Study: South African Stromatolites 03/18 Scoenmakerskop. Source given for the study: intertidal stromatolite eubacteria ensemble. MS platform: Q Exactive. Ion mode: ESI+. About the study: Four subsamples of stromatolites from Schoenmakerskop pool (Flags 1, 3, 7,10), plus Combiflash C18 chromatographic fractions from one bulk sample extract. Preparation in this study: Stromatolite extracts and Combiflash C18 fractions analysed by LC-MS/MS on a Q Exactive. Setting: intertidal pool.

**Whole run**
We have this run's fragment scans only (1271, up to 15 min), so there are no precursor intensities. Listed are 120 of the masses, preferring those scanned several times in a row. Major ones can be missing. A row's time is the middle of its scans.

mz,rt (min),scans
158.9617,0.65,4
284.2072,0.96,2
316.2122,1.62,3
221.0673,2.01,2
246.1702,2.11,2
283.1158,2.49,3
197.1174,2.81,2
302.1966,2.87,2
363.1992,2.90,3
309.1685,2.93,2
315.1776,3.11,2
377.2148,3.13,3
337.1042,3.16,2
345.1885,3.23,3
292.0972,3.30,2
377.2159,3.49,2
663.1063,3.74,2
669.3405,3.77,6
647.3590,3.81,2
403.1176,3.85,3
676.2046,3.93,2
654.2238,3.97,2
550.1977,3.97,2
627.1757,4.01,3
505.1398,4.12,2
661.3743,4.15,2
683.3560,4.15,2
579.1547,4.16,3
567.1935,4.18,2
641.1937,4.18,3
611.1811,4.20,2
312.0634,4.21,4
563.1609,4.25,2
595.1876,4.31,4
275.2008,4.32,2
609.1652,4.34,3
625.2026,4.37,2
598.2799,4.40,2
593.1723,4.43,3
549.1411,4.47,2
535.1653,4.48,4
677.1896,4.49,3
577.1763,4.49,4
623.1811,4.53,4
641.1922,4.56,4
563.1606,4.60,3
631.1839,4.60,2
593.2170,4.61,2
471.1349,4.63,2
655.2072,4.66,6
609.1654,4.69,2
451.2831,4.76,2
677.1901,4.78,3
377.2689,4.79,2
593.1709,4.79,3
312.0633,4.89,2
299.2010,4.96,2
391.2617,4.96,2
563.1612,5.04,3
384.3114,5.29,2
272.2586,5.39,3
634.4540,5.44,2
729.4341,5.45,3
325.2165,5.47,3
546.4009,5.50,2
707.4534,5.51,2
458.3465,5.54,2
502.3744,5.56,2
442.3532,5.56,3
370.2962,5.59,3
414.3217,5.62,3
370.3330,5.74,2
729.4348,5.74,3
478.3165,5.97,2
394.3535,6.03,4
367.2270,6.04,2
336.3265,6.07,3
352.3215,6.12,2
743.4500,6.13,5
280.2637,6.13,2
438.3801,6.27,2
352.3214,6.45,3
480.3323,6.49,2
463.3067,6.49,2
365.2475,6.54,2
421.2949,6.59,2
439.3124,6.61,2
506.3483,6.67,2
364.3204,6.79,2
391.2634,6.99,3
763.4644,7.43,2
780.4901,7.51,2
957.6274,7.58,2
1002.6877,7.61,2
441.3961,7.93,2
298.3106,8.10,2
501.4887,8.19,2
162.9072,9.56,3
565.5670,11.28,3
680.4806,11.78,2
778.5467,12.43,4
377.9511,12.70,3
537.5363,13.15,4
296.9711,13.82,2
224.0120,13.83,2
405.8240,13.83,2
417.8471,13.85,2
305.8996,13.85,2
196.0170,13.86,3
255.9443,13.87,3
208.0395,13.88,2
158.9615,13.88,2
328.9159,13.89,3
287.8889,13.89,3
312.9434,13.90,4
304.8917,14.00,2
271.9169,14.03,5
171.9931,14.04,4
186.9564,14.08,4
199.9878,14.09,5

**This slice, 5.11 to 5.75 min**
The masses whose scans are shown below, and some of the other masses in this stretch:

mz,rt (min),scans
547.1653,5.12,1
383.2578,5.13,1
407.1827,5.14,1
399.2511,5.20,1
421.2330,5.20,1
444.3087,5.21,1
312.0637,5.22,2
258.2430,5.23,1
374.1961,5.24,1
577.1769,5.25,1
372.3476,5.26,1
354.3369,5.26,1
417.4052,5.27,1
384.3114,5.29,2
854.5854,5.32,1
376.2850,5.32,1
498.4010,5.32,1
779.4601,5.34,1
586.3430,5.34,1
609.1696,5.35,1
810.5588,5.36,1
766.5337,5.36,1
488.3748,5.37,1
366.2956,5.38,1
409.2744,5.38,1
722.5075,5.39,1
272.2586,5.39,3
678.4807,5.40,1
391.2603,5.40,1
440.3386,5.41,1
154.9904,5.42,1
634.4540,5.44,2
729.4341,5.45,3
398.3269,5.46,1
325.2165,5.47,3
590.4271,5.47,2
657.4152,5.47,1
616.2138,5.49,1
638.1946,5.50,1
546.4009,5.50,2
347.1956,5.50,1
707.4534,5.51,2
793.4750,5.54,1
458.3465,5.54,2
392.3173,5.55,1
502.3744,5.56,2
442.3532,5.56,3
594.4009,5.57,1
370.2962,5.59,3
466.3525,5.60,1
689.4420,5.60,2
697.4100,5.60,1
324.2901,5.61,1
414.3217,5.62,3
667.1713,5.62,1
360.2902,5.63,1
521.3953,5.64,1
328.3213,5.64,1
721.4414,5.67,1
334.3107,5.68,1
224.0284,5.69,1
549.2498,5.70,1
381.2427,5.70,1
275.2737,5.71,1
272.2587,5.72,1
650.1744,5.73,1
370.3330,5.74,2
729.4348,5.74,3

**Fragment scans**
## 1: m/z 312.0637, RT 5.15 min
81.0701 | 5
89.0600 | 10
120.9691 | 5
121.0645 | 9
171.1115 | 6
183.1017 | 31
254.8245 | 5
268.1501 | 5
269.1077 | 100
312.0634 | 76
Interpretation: Fragments with one fitting formula: 89.0600 C4H9O2+, 81.0701 C6H9+.

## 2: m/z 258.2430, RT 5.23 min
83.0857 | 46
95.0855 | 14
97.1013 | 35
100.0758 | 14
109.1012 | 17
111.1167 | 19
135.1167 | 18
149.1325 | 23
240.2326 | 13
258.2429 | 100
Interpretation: Ion formula C15H32NO2+; adduct and structure open. Likely class: Fatty Acyls.
Peak assignments:
83.0857 C6H11+ (C9H21NO2 lost)
95.0855 C7H11+
97.1013 C7H13+ (C8H19NO2 lost)
100.0758 C5H10NO+ (C10H22O lost)
109.1012 C8H13+
111.1167 C8H15+ (C7H17NO2 lost)
135.1167 C10H15+
240.2326 C15H30NO+ (H2O lost)
258.2429 precursor

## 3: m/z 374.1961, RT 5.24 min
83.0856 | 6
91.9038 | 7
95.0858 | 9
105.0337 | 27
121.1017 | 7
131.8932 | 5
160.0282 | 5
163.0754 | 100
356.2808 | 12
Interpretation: Ion C21H28NO5+, likely [M+NH4]+ of C21H24O5; structure open. Likely class: Benzene and substituted derivatives.
Peak assignments:
83.0856 C6H11+
95.0858 C7H11+
105.0337 C7H5O+
121.1017 C9H13+
163.0754 C10H11O2+
Structure candidates for C21H24O5 [M+NH4]+, most likely first:
CC(COC(C)C(C)OC(=O)c1ccccc1)OC(=O)c1ccccc1 (in silico), p=0.16
something else, p=0.84

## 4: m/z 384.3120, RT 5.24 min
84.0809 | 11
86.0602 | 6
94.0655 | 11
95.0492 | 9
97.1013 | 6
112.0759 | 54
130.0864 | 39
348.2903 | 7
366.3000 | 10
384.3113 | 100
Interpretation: Ion formula C22H42NO4+; adduct and structure open.
Peak assignments:
84.0809 C5H10N+
86.0602 C4H8NO+
94.0655 C6H8N+
95.0492 C6H7O+
97.1013 C7H13+
112.0759 C6H10NO+
130.0864 C6H12NO2+
348.2903 C22H38NO2+ (2 H2O lost)
366.3000 C22H40NO3+ (H2O lost)
384.3113 precursor

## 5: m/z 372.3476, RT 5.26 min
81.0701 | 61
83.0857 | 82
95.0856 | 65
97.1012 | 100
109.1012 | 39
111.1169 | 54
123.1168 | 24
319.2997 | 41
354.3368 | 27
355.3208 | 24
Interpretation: Ion formula C22H46NO3+; adduct and structure open.
Peak assignments:
81.0701 C6H9+
83.0857 C6H11+
95.0856 C7H11+
97.1012 C7H13+
109.1012 C8H13+
111.1169 C8H15+
123.1168 C9H15+
319.2997 C22H39O+ (2 H2O + NH3 lost)
354.3368 C22H44NO2+ (H2O lost)
355.3208 C22H43O3+ (NH3 lost)

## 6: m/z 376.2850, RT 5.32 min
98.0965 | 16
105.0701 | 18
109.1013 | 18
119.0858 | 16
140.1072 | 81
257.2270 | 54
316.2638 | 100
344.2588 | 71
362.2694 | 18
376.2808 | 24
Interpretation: Ion formula C23H38NO3+; adduct and structure open.
Peak assignments:
98.0965 C6H12N+
105.0701 C8H9+
109.1013 C8H13+
119.0858 C9H11+
140.1072 C8H14NO+
257.2270 C19H29+ (C4H9NO3 lost)
316.2638 C21H34NO+ (C2H4O2 lost)
344.2588 C22H34NO2+ (CH4O lost)
362.2694 C22H36NO3+ (CH2 lost)
376.2808 precursor

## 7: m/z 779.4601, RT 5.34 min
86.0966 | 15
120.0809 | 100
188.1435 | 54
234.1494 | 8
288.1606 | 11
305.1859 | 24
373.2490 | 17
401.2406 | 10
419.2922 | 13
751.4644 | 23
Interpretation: Mass differences fit CO to 751.4644. Fragments with one fitting formula: 120.0809 C8H10N+, 86.0966 C5H12N+.

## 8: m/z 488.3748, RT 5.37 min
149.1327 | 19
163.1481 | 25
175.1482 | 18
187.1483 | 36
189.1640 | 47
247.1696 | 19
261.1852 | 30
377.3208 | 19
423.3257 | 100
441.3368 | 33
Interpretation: Ion formula C30H50NO4+; adduct and structure open. Likely class: Prenol lipids.
Peak assignments:
149.1327 C11H17+
163.1481 C12H19+
175.1482 C13H19+
187.1483 C14H19+
189.1640 C14H21+
247.1696 C16H23O2+
261.1852 C17H25O2+
377.3208 C28H41+
423.3257 C29H43O2+
441.3368 C29H45O3+ (CH5NO lost)

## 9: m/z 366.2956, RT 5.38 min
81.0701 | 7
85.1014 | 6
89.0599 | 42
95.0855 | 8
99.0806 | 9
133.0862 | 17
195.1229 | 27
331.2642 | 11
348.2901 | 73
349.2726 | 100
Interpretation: Fragments with one fitting formula: 133.0862 C6H13O3+, 99.0806 C6H11O+, 95.0855 C7H11+, 89.0599 C4H9O2+, 85.1014 C6H13+, 81.0701 C6H9+.

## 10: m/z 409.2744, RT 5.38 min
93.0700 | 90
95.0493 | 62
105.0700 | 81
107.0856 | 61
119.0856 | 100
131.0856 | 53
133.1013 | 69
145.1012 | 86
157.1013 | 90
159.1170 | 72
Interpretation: Ion formula C27H37O3+; adduct and structure open.
Peak assignments:
93.0700 C7H9+
95.0493 C6H7O+
105.0700 C8H9+
107.0856 C8H11+
119.0856 C9H11+
131.0856 C10H11+
133.1013 C10H13+
145.1012 C11H13+
157.1013 C12H13+
159.1170 C12H15+

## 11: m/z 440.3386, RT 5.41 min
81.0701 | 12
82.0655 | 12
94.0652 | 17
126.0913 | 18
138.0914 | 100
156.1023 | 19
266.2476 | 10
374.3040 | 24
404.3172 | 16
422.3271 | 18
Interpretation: Tentative composition C25H46NO5+.
Peak assignments:
81.0701 C6H9+
82.0655 C5H8N+
94.0652 C6H8N+
126.0913 C7H12NO+
138.0914 C8H12NO+
156.1023 C8H14NO2+
266.2476 C17H32NO+ (C8H14O4 lost)
404.3172 C25H42NO3+ (2 H2O lost)
422.3271 C25H44NO4+ (H2O lost)

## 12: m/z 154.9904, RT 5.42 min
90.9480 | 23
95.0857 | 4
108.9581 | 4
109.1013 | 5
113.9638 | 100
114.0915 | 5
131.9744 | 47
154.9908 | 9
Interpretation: Reads as iron adduct ion (FeC4H7N2O+).

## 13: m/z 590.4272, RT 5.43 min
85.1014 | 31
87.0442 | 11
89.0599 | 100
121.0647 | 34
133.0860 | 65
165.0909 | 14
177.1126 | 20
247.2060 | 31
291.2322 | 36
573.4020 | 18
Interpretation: Tentatively CCCCCCCCCc1ccc(OCCOCCOCCOCCOCCOCCOCCOCCO)cc1 or a related isomer (C31H56O9, [M+NH4]+). Likely class: Phenol ethers.
Peak assignments:
85.1014 C6H13+
87.0442 C4H7O2+
121.0647 C8H9O+
165.0909 C10H13O2+
247.2060 C17H27O+
291.2322 C19H31O2+
573.4020 C31H57O9+ (NH3 lost)
Structure candidates for C31H56O9 [M+NH4]+, most likely first:
CCCCCCCCCc1ccc(OCCOCCOCCOCCOCCOCCOCCOCCO)cc1, p=0.30
CCCCCCC(C)(C)c1ccc(OCCOCCOCCOCCOCCOCCOCCOCCO)cc1, p=0.20
something else, p=0.50

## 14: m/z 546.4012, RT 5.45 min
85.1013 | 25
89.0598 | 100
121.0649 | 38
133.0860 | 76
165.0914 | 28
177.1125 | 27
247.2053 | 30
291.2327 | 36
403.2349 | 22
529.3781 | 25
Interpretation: Tentatively CCCCCCCCCc1ccc(OCCOCCOCCOCCOCCOCCOCCO)cc1 or a related isomer (C29H52O8, [M+NH4]+). Likely class: Benzene and substituted derivatives.
Peak assignments:
85.1013 C6H13+
121.0649 C8H9O+
165.0914 C10H13O2+
247.2053 C17H27O+
291.2327 C19H31O2+
Structure candidates for C29H52O8 [M+NH4]+, most likely first:
CCCCCCCCCc1ccc(OCCOCCOCCOCCOCCOCCOCCO)cc1, p=0.22
CCCCCCC(C)(C)c1ccc(OCCOCCOCCOCCOCCOCCOCCO)cc1, p=0.18
something else, p=0.60

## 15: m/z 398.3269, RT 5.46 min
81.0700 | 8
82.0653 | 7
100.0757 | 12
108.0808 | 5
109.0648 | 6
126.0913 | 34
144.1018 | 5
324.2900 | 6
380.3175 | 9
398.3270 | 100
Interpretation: Ion formula C23H44NO4+; adduct and structure open.
Peak assignments:
81.0700 C6H9+
82.0653 C5H8N+
100.0757 C5H10NO+
108.0808 C7H10N+
109.0648 C7H9O+
126.0913 C7H12NO+
144.1018 C7H14NO2+
324.2900 C20H38NO2+ (C3H6O2 lost)
380.3175 C23H42NO3+ (H2O lost)
398.3270 precursor

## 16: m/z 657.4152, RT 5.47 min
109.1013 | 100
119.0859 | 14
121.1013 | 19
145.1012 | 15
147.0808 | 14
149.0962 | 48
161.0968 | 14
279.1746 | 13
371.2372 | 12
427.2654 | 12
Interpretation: Ion formula C42H57O6+; adduct and structure open. Likely class: Prenol lipids.
Peak assignments:
109.1013 C8H13+
119.0859 C9H11+
121.1013 C9H13+
145.1012 C11H13+
147.0808 C10H11O+
149.0962 C10H13O+
161.0968 C11H13O+
279.1746 C20H23O+
371.2372 C27H31O+
427.2654 C30H35O2+
Structure candidates, most likely first:
CC(=O)OC1CC(C)(C)C(=C=CC(=CC=CC(C)=CC=CC=C(C)C=CC=C(C)C(=O)CC23OC2(C)CC(O)CC3(C)C)CO)C(C)(O)C1 as [M+H-H2O]+, p=0.23
CC(=O)OC1CC(C)(C)C(=C=CC(C)=CC=CC(C)=CC=CC=C(C)C=CC=C(C#CC23OC2(C)CC(O)CC3(C)C)CO)C(C)(O)C1 as [M+H]+, p=0.04
something else, p=0.73

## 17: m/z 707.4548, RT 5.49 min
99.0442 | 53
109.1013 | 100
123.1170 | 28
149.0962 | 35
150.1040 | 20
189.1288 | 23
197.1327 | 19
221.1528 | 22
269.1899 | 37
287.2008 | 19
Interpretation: Tentative composition C43H63O8+.
Peak assignments:
99.0442 C5H7O2+
109.1013 C8H13+
123.1170 C9H15+
149.0962 C10H13O+
150.1040 C10H14O+•
197.1327 C15H17+
269.1899 C19H25O+
287.2008 C19H27O2+

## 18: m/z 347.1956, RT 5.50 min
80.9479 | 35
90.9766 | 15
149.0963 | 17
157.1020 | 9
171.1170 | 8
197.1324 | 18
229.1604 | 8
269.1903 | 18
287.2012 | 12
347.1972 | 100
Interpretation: Fragments with one fitting formula: 171.1170 C13H15+, 157.1020 C12H13+, 149.0963 C10H13O+.

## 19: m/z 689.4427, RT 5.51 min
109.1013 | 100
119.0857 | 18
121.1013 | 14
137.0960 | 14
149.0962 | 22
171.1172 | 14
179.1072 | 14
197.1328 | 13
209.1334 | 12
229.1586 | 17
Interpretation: Ion C43H61O7+, likely [M+H]+ of C43H60O7; structure open. Likely class: Prenol lipids.
Peak assignments:
109.1013 C8H13+
119.0857 C9H11+
121.1013 C9H13+
137.0960 C9H13O+
149.0962 C10H13O+
171.1172 C13H15+
179.1072 C11H15O2+
197.1328 C15H17+
209.1334 C16H17+
229.1586 C16H21O+

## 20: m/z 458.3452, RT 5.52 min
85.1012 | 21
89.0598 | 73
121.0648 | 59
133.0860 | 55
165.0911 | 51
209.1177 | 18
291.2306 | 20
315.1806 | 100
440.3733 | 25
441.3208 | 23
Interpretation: Ion C25H48NO6+, likely [M+NH4]+ of C25H44O6; structure open. Likely class: Benzene and substituted derivatives.
Peak assignments:
85.1012 C6H13+
121.0648 C8H9O+
165.0911 C10H13O2+
209.1177 C12H17O3+
315.1806 C16H27O6+ (C9H21N lost)
441.3208 C25H45O6+ (NH3 lost)
Structure candidates for C25H44O6 [M+NH4]+, most likely first:
CCCCCCC(C)(C)c1ccc(OCCOCCOCCOCCOCCO)cc1, p=0.28
CCCCCCCCCc1ccc(OCCOCCOCCOCCOCCO)cc1, p=0.14
something else, p=0.58

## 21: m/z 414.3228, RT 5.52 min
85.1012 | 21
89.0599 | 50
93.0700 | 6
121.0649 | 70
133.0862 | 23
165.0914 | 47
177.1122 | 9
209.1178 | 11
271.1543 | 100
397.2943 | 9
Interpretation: Ion C23H44NO5+, likely [M+NH4]+ of C23H40O5; structure open.
Peak assignments:
85.1012 C6H13+
93.0700 C7H9+
121.0649 C8H9O+
165.0914 C10H13O2+
209.1178 C12H17O3+
271.1543 C14H23O5+ (C9H21N lost)
397.2943 C23H41O5+ (NH3 lost)

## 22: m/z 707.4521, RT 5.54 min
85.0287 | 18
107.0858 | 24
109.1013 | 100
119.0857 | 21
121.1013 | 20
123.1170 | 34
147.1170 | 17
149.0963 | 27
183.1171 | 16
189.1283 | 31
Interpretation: Tentative composition C43H63O8+.
Peak assignments:
85.0287 C4H5O2+
107.0858 C8H11+
109.1013 C8H13+
119.0857 C9H11+
121.1013 C9H13+
123.1170 C9H15+
147.1170 C11H15+
149.0963 C10H13O+
183.1171 C14H15+
189.1283 C13H17O+

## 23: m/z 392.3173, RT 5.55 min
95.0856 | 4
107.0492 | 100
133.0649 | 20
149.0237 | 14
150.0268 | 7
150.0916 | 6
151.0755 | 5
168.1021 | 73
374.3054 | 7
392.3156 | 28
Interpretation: Ion C24H42NO3+, likely [M+H]+ of C24H41NO3; structure open. Likely class: Benzene and substituted derivatives.
Peak assignments:
95.0856 C7H11+
107.0492 C7H7O+
133.0649 C9H9O+
149.0237 C8H5O3+
150.0916 C9H12NO+
151.0755 C9H11O2+
168.1021 C9H14NO2+
374.3054 C24H40NO2+ (H2O lost)
392.3156 precursor
Structure candidates for C24H41NO3 [M+H]+, most likely first:
CCCCCCCCCCCCCCC(=O)NC(CO)Cc1ccc(O)cc1 (in silico), p=0.16
something else, p=0.84

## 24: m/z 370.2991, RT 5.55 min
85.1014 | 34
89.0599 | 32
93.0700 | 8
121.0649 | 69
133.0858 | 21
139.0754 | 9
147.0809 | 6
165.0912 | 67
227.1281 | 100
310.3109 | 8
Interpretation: Fragments with one fitting formula: 133.0858 C6H13O3+, 121.0649 C8H9O+, 93.0700 C7H9+, 89.0599 C4H9O2+, 85.1014 C6H13+.

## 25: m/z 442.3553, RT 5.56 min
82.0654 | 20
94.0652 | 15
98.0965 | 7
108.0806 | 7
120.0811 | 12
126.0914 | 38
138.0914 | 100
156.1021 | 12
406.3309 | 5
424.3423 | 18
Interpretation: Ion C25H48NO5+, likely [M+H]+ of C25H47NO5; structure open.
Peak assignments:
82.0654 C5H8N+
94.0652 C6H8N+
98.0965 C6H12N+
108.0806 C7H10N+
120.0811 C8H10N+
126.0914 C7H12NO+
138.0914 C8H12NO+
156.1021 C8H14NO2+
406.3309 C25H44NO3+ (2 H2O lost)
424.3423 C25H46NO4+ (H2O lost)

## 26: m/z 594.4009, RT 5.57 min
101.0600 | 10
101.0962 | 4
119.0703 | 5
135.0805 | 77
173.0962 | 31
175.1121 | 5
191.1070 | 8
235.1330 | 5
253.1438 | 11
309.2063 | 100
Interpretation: Ion C33H56NO8+, likely [M+NH4]+ of C33H52O8; structure open. Likely class: Benzene and substituted derivatives.
Peak assignments:
101.0600 C5H9O2+
101.0962 C6H13O+
119.0703 C5H11O3+
135.0805 C9H11O+
173.0962 C12H13O+
175.1121 C12H15O+
191.1070 C12H15O2+
235.1330 C14H19O3+
253.1438 C14H21O4+
309.2063 C18H29O4+
Structure candidates for C33H52O8 [M+NH4]+, most likely first:
CCCCOCCOCC(O)COc1ccc(C(C)(C)c2ccc(OCC(O)COCCOCCCC)cc2)cc1 (in silico), p=0.21
something else, p=0.79

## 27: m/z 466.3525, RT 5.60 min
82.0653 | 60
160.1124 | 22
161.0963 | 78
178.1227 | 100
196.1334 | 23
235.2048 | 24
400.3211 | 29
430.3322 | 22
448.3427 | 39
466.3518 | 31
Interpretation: Ion C27H48NO5+, likely [M+H]+ of C27H47NO5; structure open.
Peak assignments:
82.0653 C5H8N+
160.1124 C11H14N+
161.0963 C11H13O+
178.1227 C11H16NO+
196.1334 C11H18NO2+
400.3211 C26H42NO2+
430.3322 C27H44NO3+ (2 H2O lost)
448.3427 C27H46NO4+ (H2O lost)
466.3518 precursor

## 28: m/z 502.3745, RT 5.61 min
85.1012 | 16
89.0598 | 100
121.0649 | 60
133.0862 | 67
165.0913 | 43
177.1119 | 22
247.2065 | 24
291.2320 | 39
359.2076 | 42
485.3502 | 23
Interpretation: Ion C27H52NO7+, likely [M+NH4]+ of C27H48O7; structure open. Likely class: Benzene and substituted derivatives.
Peak assignments:
85.1012 C6H13+
121.0649 C8H9O+
165.0913 C10H13O2+
247.2065 C17H27O+
359.2076 C18H31O7+ (C9H21N lost)
Structure candidates for C27H48O7 [M+NH4]+, most likely first:
CCCCCCC(C)(C)c1ccc(OCCOCCOCCOCCOCCOCCO)cc1, p=0.21
CCCCCCCCCc1ccc(OCCOCCOCCOCCOCCOCCO)cc1, p=0.14
something else, p=0.65

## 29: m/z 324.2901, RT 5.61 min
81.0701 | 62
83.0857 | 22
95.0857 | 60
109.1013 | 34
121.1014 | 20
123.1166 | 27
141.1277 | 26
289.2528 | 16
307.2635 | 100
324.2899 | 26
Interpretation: Ion formula C20H38NO2+; adduct and structure open.
Peak assignments:
81.0701 C6H9+
83.0857 C6H11+
95.0857 C7H11+
109.1013 C8H13+
121.1014 C9H13+
123.1166 C9H15+
141.1277 C9H17O+ (C11H21NO lost)
289.2528 C20H33O+ (H2O + NH3 lost)
307.2635 C20H35O2+ (NH3 lost)
324.2899 precursor

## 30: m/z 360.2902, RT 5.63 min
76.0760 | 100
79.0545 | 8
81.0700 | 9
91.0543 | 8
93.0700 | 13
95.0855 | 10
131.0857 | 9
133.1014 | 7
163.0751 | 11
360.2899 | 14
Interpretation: Ion C23H38NO2+, likely [M+H]+ of C23H37NO2; structure open.
Peak assignments:
76.0760 C3H10NO+
79.0545 C6H7+
81.0700 C6H9+
91.0543 C7H7+
93.0700 C7H9+
95.0855 C7H11+
131.0857 C10H11+
133.1014 C10H13+
163.0751 C10H11O2+ (C13H27N lost)
360.2899 precursor
Structure candidates for C23H37NO2 [M+H]+, most likely first:
N-(3-hydroxypropyl)icosa-5,8,11,14,17-pentaenamide, CCC=CCC=CCC=CCC=CCC=CCCCC(=O)NCCCO, p=0.23
N-(1-hydroxypropan-2-yl)icosa-5,8,11,14,17-pentaenamide, CCC=CCC=CCC=CCC=CCC=CCCCC(=O)NC(C)CO, p=0.22
something else, p=0.55

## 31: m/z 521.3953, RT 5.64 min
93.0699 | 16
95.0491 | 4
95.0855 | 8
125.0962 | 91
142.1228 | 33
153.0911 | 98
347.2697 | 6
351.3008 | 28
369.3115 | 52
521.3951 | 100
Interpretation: Ion formula C30H53N2O5+; adduct and structure open.
Peak assignments:
93.0699 C7H9+
95.0855 C7H11+
125.0962 C8H13O+
142.1228 C8H16NO+
153.0911 C9H13O2+
347.2697 C21H35N2O2+ (C9H18O3 lost)
351.3008 C21H39N2O2+ (C9H14O3 lost)
369.3115 C21H41N2O3+ (C9H12O2 lost)
521.3951 precursor

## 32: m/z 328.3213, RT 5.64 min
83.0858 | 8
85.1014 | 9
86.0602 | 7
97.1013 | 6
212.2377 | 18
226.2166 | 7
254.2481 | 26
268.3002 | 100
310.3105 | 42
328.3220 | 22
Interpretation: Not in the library, but it fragments like N-(10-hydroxy-10-methylundecyl)acetamide (CC(=O)NCCCCCCCCCC(C)(C)O) offset by +84.0939 = +C6H12. So [M+H]+ of C20H41NO2. The formula is firmer than the structure.
Peak assignments:
83.0858 C6H11+
85.1014 C6H13+
97.1013 C7H13+
226.2166 C14H28NO+ (C6H14O lost)
254.2481 C16H32NO+ (C4H10O lost)
268.3002 C18H38N+ (C2H4O2 lost)
310.3105 C20H40NO+ (H2O lost)
328.3220 precursor

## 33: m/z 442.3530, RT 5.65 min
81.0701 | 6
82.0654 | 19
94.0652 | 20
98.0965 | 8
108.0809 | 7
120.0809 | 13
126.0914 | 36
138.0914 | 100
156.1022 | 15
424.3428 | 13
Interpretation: Ion C25H48NO5+, likely [M+H]+ of C25H47NO5; structure open.
Peak assignments:
81.0701 C6H9+
82.0654 C5H8N+
94.0652 C6H8N+
98.0965 C6H12N+
108.0809 C7H10N+
120.0809 C8H10N+
126.0914 C7H12NO+
138.0914 C8H12NO+
156.1022 C8H14NO2+
424.3428 C25H46NO4+ (H2O lost)

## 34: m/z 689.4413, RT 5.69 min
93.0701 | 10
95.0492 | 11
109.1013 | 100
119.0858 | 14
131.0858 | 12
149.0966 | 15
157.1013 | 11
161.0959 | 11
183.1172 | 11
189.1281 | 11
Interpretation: Ion C43H61O7+, likely [M+H]+ of C43H60O7; structure open. Likely class: Prenol lipids.
Peak assignments:
93.0701 C7H9+
95.0492 C6H7O+
109.1013 C8H13+
119.0858 C9H11+
131.0858 C10H11+
149.0966 C10H13O+
157.1013 C12H13+
161.0959 C11H13O+
183.1172 C14H15+
189.1281 C13H17O+

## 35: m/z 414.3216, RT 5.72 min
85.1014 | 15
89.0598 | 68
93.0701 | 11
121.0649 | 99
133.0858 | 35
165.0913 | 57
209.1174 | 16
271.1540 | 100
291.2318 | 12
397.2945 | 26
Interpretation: Ion C23H44NO5+, likely [M+NH4]+ of C23H40O5; structure open.
Peak assignments:
85.1014 C6H13+
93.0701 C7H9+
121.0649 C8H9O+
165.0913 C10H13O2+
209.1174 C12H17O3+
271.1540 C14H23O5+ (C9H21N lost)
397.2945 C23H41O5+ (NH3 lost)

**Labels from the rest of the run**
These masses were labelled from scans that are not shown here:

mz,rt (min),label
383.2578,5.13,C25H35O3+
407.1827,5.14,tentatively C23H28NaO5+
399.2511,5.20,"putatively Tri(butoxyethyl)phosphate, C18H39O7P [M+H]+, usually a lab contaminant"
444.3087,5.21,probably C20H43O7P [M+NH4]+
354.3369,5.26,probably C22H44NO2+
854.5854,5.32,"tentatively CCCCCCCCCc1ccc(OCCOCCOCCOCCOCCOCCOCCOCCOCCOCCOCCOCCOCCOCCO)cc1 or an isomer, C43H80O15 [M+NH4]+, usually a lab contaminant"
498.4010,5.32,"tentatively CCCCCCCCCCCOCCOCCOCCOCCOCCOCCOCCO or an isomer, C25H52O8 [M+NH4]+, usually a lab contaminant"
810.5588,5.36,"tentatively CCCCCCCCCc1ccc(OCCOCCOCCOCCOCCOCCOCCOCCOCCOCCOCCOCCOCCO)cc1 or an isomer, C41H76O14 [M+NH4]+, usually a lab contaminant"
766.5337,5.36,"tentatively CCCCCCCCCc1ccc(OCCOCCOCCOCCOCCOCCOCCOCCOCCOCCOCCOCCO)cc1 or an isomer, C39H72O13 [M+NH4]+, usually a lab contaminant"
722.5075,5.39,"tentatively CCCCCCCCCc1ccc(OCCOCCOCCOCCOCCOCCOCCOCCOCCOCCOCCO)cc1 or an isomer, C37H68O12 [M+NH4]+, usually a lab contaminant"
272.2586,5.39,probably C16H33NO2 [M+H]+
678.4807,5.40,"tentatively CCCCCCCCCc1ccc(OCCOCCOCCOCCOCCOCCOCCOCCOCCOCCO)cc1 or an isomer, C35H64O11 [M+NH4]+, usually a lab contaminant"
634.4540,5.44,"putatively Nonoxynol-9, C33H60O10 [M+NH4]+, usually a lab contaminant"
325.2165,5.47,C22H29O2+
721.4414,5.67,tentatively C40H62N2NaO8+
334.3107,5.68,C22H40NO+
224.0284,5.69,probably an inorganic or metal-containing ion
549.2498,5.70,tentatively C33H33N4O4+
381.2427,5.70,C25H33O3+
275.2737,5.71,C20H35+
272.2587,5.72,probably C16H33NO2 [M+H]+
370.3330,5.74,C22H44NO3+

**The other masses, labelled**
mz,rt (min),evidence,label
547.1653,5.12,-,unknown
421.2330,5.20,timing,"probably [M+Na]+ of the molecule that gives 399.2511 (putatively Tri(butoxyethyl)phosphate), usually a lab contaminant"
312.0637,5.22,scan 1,unknown
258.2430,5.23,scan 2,C15H32NO2+
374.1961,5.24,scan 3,probably C21H24O5 [M+NH4]+
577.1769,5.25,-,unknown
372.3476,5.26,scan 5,C22H46NO3+
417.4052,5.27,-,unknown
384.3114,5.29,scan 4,C22H42NO4+
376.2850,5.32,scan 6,C23H38NO3+
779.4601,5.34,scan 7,unknown
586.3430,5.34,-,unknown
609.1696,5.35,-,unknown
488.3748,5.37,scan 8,C30H50NO4+
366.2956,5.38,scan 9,unknown
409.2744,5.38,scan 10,C27H37O3+
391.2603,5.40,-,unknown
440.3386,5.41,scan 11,tentatively C25H46NO5+
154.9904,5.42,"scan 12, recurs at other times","probably an iron adduct ion (perhaps background, or a peak's tail)"
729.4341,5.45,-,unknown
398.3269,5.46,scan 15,C23H44NO4+
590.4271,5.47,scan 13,"tentatively CCCCCCCCCc1ccc(OCCOCCOCCOCCOCCOCCOCCOCCO)cc1 or an isomer, C31H56O9 [M+NH4]+, usually a lab contaminant"
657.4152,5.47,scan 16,C42H57O6+
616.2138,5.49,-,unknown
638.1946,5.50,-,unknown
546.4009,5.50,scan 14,"tentatively CCCCCCCCCc1ccc(OCCOCCOCCOCCOCCOCCOCCO)cc1 or an isomer, C29H52O8 [M+NH4]+, usually a lab contaminant"
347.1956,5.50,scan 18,unknown
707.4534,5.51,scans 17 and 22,tentatively C43H63O8+
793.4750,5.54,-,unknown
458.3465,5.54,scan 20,"probably C25H44O6 [M+NH4]+, in a PEG-type series, so probably a contaminant"
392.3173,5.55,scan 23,probably C24H41NO3 [M+H]+
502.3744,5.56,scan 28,"probably C27H48O7 [M+NH4]+, in a PEG-type series, so probably a contaminant"
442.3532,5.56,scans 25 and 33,probably C25H47NO5 [M+H]+
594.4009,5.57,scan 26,probably C33H52O8 [M+NH4]+
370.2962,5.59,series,"likely a PEG-type polymer or detergent, in a series with steps of C2H4O"
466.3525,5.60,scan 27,probably C27H47NO5 [M+H]+
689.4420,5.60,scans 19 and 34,probably C43H60O7 [M+H]+
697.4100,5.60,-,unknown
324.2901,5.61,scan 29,C20H38NO2+
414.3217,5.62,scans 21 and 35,"probably C23H40O5 [M+NH4]+, in a PEG-type series, so probably a contaminant"
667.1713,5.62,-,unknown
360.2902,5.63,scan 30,probably C23H37NO2 [M+H]+
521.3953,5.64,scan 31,C30H53N2O5+
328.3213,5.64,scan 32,probably C20H41NO2 [M+H]+
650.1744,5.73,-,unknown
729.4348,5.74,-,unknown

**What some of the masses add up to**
- At 5.20 min, 2 masses probably come from one molecule, putatively Tri(butoxyethyl)phosphate (C18H39O7P), usually a lab contaminant: 399.2511 [M+H]+ and 421.2330 [M+Na]+.